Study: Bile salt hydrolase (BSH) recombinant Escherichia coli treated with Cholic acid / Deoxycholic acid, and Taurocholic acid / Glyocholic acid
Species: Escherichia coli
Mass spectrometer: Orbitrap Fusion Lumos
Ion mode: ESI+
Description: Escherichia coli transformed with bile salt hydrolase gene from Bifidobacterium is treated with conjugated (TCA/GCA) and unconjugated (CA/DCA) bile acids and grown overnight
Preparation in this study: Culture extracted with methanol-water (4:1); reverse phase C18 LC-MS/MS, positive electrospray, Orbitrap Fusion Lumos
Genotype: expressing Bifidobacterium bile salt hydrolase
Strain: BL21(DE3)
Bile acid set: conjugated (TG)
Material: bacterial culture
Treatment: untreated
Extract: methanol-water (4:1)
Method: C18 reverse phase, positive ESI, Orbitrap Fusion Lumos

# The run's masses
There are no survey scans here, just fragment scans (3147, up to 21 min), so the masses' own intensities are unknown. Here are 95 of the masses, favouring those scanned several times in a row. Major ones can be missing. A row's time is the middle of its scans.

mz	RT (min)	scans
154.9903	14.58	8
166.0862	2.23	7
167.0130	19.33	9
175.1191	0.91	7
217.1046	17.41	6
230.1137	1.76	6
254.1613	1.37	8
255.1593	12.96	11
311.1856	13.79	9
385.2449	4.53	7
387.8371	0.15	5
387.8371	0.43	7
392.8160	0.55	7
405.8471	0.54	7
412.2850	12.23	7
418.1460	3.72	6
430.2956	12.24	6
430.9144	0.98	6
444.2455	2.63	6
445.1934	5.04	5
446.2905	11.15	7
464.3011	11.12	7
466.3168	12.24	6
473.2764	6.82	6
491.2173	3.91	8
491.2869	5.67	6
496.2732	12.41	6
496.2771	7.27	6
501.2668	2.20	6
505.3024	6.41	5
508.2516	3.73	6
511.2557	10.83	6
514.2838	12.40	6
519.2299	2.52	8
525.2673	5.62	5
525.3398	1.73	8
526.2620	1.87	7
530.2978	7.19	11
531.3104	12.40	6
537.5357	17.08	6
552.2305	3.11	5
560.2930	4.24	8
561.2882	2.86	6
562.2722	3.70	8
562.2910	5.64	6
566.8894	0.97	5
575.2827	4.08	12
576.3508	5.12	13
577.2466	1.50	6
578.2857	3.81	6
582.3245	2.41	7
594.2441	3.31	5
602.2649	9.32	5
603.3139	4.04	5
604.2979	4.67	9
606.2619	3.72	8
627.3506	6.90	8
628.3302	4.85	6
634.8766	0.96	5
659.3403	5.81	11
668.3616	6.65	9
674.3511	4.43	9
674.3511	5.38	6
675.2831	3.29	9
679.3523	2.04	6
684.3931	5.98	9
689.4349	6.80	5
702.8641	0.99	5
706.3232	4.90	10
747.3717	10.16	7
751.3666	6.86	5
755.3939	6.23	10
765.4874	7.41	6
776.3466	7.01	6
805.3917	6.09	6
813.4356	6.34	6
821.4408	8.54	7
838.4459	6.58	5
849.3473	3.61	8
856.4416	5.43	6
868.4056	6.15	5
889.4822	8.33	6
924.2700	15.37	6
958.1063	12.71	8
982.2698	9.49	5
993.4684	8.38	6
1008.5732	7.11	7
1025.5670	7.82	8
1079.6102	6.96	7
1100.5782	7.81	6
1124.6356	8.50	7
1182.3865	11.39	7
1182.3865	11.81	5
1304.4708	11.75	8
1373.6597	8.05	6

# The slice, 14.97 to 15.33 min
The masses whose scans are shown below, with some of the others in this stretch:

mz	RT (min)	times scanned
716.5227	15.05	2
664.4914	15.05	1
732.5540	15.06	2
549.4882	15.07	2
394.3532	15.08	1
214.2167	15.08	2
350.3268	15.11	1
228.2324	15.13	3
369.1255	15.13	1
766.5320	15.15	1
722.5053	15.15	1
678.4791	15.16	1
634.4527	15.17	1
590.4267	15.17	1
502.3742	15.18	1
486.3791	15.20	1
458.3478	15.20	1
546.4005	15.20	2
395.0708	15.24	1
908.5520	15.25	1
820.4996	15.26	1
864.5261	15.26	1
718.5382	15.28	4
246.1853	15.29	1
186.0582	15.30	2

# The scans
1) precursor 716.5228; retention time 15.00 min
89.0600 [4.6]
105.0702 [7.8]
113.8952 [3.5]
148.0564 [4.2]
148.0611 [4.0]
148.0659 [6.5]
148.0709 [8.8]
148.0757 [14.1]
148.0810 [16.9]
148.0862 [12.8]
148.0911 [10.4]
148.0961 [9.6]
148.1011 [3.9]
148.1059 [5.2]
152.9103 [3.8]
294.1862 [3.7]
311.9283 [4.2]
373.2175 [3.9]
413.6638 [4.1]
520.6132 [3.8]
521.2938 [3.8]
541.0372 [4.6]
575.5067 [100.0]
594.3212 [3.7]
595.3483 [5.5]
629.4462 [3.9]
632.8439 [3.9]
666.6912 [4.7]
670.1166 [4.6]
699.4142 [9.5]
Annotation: Best ion formula, uncertain: C39H75NO8P+.

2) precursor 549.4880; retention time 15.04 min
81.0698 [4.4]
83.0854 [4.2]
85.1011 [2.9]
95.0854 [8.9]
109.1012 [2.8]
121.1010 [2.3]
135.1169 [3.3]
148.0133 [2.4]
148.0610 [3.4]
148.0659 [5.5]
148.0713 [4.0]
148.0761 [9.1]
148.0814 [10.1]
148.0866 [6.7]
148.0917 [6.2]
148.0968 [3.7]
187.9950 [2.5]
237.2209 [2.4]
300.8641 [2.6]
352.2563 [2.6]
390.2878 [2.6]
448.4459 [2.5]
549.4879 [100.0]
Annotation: Best ion formula, uncertain: C35H65O4+.

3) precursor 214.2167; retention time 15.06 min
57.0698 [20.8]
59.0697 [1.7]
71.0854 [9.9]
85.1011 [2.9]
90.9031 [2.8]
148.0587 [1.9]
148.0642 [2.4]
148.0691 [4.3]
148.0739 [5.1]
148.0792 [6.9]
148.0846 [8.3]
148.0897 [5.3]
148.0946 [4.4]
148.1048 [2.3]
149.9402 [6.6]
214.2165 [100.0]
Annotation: Best ion formula, uncertain: C13H28NO+.

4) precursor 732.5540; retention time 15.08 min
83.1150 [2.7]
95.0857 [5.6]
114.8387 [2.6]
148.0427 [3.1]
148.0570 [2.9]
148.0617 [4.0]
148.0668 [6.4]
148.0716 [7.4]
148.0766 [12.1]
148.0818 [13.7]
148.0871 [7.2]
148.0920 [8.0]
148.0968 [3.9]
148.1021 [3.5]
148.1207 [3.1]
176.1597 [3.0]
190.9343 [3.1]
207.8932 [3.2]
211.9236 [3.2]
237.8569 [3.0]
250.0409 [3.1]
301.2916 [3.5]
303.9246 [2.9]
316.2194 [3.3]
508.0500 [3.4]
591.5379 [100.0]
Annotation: Best ion formula, uncertain: C40H79NO8P+. This scan alone may not settle the call.

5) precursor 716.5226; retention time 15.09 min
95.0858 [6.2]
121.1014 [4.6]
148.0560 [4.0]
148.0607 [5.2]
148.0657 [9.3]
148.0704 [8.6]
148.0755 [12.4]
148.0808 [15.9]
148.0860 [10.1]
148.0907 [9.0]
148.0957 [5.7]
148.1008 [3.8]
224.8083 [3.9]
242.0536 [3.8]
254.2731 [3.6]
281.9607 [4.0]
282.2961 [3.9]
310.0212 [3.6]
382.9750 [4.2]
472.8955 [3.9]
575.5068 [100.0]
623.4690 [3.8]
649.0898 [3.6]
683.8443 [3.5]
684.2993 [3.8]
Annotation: Composition C39H75NO8P+; not identified further.

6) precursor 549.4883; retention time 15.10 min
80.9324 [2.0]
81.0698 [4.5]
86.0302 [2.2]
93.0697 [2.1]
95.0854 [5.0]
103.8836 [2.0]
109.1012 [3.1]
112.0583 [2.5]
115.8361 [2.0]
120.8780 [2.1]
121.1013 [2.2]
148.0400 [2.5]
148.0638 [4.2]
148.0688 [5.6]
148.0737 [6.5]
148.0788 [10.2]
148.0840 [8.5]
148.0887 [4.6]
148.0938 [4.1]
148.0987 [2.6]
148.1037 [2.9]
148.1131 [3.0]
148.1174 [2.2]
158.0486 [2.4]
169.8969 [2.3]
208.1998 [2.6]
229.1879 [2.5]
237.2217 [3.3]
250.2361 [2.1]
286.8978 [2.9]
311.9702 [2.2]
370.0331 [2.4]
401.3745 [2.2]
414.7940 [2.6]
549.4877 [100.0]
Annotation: By mass alone: 121.1013 C9H13+, 109.1012 C8H13+, 95.0854 C7H11+, 93.0697 C7H9+, 81.0698 C6H9+.

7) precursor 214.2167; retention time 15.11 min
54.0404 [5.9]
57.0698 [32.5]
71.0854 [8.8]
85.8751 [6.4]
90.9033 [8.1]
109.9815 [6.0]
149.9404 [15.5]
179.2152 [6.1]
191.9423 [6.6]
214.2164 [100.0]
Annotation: Best ion formula, uncertain: C13H28NO+.

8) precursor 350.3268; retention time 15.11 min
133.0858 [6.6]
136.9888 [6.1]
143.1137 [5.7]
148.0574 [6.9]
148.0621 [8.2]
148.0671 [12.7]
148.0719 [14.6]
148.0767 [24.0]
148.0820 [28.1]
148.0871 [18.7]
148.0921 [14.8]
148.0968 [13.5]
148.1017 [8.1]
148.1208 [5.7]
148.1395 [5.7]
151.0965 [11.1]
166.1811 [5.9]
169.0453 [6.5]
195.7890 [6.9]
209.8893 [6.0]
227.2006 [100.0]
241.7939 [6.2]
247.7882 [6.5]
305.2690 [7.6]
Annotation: Best ion formula, uncertain: C19H44NO4+. This scan alone may not settle the call. Some main peaks are unassigned, so the spectrum may be mixed.

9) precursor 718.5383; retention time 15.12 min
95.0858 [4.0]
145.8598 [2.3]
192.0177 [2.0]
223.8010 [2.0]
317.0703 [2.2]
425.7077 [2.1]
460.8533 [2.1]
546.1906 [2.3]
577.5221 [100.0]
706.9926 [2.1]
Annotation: Composition C39H77NO8P+; not identified further.

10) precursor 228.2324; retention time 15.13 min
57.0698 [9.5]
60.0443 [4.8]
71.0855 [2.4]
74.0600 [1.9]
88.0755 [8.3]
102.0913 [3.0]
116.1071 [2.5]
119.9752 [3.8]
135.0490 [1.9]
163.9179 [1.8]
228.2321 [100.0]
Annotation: Likely Tetradecanamide, CCCCCCCCCCCCCC(N)=O or a close isomer (C14H29NO, [M+H]+). (p = 0.79).
Peaks:
- 228.2321 precursor
- 116.1071 C6H14NO+
- 102.0913 C5H12NO+
- 88.0755 C4H10NO+
- 74.0600 C3H8NO+
- 71.0855 C5H11+
- 60.0443 C2H6NO+
- 57.0698 C4H9+

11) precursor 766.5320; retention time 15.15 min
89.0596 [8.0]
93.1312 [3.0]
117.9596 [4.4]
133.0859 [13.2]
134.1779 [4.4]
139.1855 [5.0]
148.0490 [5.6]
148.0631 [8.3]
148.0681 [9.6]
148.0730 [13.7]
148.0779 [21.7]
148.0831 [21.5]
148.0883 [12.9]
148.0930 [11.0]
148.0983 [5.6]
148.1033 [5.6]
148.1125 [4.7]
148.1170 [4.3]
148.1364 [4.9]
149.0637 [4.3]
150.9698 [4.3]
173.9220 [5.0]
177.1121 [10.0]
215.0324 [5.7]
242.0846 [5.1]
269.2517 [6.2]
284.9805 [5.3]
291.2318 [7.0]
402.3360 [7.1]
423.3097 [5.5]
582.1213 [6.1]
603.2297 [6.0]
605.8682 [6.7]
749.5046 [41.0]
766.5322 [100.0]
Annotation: Best ion formula, uncertain: C39H76NO13+. The call may need more than this one scan.

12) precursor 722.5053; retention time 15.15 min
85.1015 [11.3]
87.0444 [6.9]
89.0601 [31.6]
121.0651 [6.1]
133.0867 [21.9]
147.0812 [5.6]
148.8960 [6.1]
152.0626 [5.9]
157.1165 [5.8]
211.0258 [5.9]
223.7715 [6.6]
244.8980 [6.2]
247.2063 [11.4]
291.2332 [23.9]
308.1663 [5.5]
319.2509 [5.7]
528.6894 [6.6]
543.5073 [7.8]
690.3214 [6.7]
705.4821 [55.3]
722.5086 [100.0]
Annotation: Best ion formula, uncertain: C37H72NO12+.

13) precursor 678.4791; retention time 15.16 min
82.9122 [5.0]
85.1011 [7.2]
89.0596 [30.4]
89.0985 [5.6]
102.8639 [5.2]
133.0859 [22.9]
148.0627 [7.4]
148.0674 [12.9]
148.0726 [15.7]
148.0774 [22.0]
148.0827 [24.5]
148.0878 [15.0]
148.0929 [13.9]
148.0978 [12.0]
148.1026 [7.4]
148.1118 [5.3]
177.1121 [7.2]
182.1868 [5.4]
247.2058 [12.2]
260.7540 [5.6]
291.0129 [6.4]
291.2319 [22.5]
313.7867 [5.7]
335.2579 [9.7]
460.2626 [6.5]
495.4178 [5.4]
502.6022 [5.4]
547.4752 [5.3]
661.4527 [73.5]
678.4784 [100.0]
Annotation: Likely formula C35H64O11 ([M+NH4]+, ion C35H68NO11+). (p = 0.89). Class: Phenol ethers.
Possible structures for C35H64O11 [M+NH4]+ (probability):
- CCCCCCCCCc1ccc(OCCOCCOCCOCCOCCOCCOCCOCCOCCOCCO)cc1: 44%
- CCCCCCCCCc1ccccc1OCCOCCOCCOCCOCCOCCOCCOCCOCCOCCO: 14%
- CCCCCCC(C)(C)c1ccc(OCCOCCOCCOCCOCCOCCOCCOCCOCCOCCO)cc1: 4%
- CCC(C)CCC(CC)c1ccc(OCCOCCOCCOCCOCCOCCOCCOCCOCCOCCO)cc1: 3%
- not listed: 35%
Peaks:
- 678.4784 precursor
- 661.4527 C35H65O11+ loss of NH3
- 495.4178 C34H55O2+
- 335.2579 C21H35O3+
- 291.2319 C19H31O2+
- 247.2058 C17H27O+
- 177.1121 C8H17O4+
- 133.0859 C6H13O3+
- 89.0596 C4H9O2+
- 85.1011 C6H13+

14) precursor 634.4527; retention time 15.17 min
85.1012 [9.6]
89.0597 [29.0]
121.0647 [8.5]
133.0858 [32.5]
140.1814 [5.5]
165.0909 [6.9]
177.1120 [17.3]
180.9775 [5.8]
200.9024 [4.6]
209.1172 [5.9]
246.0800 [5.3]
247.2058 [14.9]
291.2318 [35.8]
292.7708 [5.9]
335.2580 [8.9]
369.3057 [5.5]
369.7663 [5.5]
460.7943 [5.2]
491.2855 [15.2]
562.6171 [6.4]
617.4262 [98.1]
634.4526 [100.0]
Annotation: [M+NH4]+ of C33H60O10; best candidate, uncertain: Nonoxynol-9, CCCCCCCCCc1ccc(OCCOCCOCCOCCOCCOCCOCCOCCOCCO)cc1. (p = 0.63).
Possible structures for C33H60O10 [M+NH4]+ (probability):
- Nonoxynol-9, CCCCCCCCCc1ccc(OCCOCCOCCOCCOCCOCCOCCOCCOCCO)cc1: 63%
- CCC(C)CCC(CC)c1ccc(OCCOCCOCCOCCOCCOCCOCCOCCOCCO)cc1: 7%
- CCC(C)CC(C)(CC)c1ccc(OCCOCCOCCOCCOCCOCCOCCOCCOCCO)cc1: 6%
- CCCCCCC(C)(C)c1ccc(OCCOCCOCCOCCOCCOCCOCCOCCOCCO)cc1: 4%
- not listed: 20%
Peaks:
- 634.4526 precursor
- 617.4262 C33H61O10+ loss of NH3
- 491.2855 C24H43O10+
- 335.2580 C21H35O3+
- 291.2318 C19H31O2+
- 247.2058 C17H27O+
- 209.1172 C12H17O3+
- 177.1120 C8H17O4+
- 165.0909 C10H13O2+
- 133.0858 C6H13O3+
- 121.0647 C8H9O+
- 89.0597 C4H9O2+
- 85.1012 C6H13+

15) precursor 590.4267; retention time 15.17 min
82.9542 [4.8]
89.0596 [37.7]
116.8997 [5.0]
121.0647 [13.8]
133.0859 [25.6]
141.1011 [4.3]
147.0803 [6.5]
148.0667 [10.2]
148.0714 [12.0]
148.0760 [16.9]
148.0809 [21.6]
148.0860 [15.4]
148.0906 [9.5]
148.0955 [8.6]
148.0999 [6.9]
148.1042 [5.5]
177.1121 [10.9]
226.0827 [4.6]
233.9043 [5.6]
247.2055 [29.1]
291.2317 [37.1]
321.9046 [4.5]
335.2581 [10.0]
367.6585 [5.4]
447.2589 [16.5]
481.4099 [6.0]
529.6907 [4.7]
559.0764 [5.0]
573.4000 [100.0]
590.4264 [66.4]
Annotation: [M+NH4]+ of C31H56O9; best candidate, uncertain: CCCCCCCCCc1ccc(OCCOCCOCCOCCOCCOCCOCCOCCO)cc1. (p = 0.51).
Possible structures for C31H56O9 [M+NH4]+ (probability):
- CCCCCCCCCc1ccc(OCCOCCOCCOCCOCCOCCOCCOCCO)cc1: 51%
- CCCCC(CCCC)c1ccc(OCCOCCOCCOCCOCCOCCOCCOCCO)cc1: 3%
- not listed: 46%
Peaks:
- 590.4264 precursor
- 573.4000 C31H57O9+ loss of NH3
- 447.2589 C22H39O9+
- 291.2317 C19H31O2+
- 247.2055 C17H27O+
- 147.0803 C10H11O+
- 121.0647 C8H9O+

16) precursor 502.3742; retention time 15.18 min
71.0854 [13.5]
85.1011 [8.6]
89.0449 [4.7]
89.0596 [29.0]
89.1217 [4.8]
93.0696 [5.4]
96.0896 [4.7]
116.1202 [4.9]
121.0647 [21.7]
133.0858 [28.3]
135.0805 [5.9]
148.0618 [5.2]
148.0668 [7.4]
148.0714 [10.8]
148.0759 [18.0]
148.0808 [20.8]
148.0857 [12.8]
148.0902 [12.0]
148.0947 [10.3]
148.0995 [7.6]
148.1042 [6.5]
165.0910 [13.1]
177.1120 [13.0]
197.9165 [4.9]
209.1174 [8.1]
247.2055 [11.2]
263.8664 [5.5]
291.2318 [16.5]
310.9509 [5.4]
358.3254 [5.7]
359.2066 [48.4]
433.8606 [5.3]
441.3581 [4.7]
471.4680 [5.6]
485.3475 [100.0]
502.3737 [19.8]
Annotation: Best ion formula, uncertain: C27H52NO7+. (p = 0.83).
Possible structures for C27H48O7 [M+NH4]+ (probability):
- CCCCCCCCCc1ccc(OCCOCCOCCOCCOCCOCCO)cc1: 31%
- CCCCCCCCCc1ccccc1OCCOCCOCCOCCOCCOCCO: 16%
- CCCCCCC(C)(C)c1ccc(OCCOCCOCCOCCOCCOCCO)cc1: 4%
- not listed: 49%
Peaks:
- 502.3737 precursor
- 485.3475 C27H49O7+ loss of NH3
- 441.3581 C26H49O5+ loss of CH3NO2
- 359.2066 C18H31O7+
- 247.2055 C17H27O+
- 209.1174 C12H17O3+
- 165.0910 C10H13O2+
- 135.0805 C9H11O+
- 121.0647 C8H9O+
- 93.0696 C7H9+
- 85.1011 C6H13+
- 71.0854 C5H11+

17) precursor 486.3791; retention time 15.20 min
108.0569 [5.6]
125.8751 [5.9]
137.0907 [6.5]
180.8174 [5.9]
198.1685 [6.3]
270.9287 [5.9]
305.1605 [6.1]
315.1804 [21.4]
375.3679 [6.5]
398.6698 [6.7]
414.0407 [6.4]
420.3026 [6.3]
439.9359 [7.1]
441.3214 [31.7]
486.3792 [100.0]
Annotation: Composition C27H52NO6+; not identified further. This scan alone may not settle the call.

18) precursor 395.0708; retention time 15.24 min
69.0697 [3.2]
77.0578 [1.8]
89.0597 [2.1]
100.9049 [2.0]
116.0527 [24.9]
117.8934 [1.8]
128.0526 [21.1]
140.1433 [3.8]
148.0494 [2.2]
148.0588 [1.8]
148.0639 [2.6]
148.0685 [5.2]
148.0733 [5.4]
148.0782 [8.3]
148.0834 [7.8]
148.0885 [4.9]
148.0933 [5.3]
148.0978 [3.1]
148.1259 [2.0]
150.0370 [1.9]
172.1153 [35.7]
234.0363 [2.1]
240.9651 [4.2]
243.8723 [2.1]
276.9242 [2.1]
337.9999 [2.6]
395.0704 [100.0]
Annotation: By mass alone: 140.1433 C9H18N+, 89.0597 C4H9O2+, 69.0697 C5H9+.

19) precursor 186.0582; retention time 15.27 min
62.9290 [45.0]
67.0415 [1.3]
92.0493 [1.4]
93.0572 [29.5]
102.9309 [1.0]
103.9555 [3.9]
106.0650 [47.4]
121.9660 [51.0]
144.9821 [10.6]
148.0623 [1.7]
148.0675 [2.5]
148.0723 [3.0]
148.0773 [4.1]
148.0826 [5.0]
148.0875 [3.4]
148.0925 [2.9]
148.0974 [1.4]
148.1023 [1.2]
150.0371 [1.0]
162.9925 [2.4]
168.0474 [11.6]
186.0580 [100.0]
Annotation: Likely metal adduct ion. (p = 0.51)

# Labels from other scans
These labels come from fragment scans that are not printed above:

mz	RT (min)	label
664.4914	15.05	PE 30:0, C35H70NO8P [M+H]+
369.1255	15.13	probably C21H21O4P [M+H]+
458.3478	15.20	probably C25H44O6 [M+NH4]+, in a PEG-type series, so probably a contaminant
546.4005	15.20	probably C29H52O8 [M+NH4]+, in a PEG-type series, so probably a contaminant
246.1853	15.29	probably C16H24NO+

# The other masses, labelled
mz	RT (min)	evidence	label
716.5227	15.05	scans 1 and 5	tentatively C39H75NO8P+
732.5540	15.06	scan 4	tentatively C40H79NO8P+
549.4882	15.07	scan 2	tentatively C35H65O4+
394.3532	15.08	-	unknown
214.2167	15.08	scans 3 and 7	tentatively C13H28NO+
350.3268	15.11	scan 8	tentatively C19H44NO4+ (the spectrum may be mixed)
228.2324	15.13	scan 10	likely Tetradecanamide or an isomer, C14H29NO [M+H]+, usually a lab contaminant
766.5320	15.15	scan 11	tentatively C39H76NO13+, in a PEG-type series, so probably a contaminant
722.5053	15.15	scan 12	tentatively C37H72NO12+, in a PEG-type series, so probably a contaminant
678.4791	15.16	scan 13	probably C35H64O11 [M+NH4]+, in a PEG-type series, so probably a contaminant
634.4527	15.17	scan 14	tentatively Nonoxynol-9, C33H60O10 [M+NH4]+, usually a lab contaminant
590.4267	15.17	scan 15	tentatively CCCCCCCCCc1ccc(OCCOCCOCCOCCOCCOCCOCCOCCO)cc1, C31H56O9 [M+NH4]+, usually a lab contaminant
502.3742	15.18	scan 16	tentatively C27H52NO7+, in a PEG-type series, so probably a contaminant
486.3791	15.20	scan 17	probably C27H52NO6+
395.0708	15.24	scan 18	unknown
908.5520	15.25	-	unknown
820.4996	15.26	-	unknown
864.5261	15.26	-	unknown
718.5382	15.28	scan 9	probably C39H77NO8P+
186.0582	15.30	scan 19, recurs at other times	probably a metal adduct ion (perhaps background, or a peak's tail)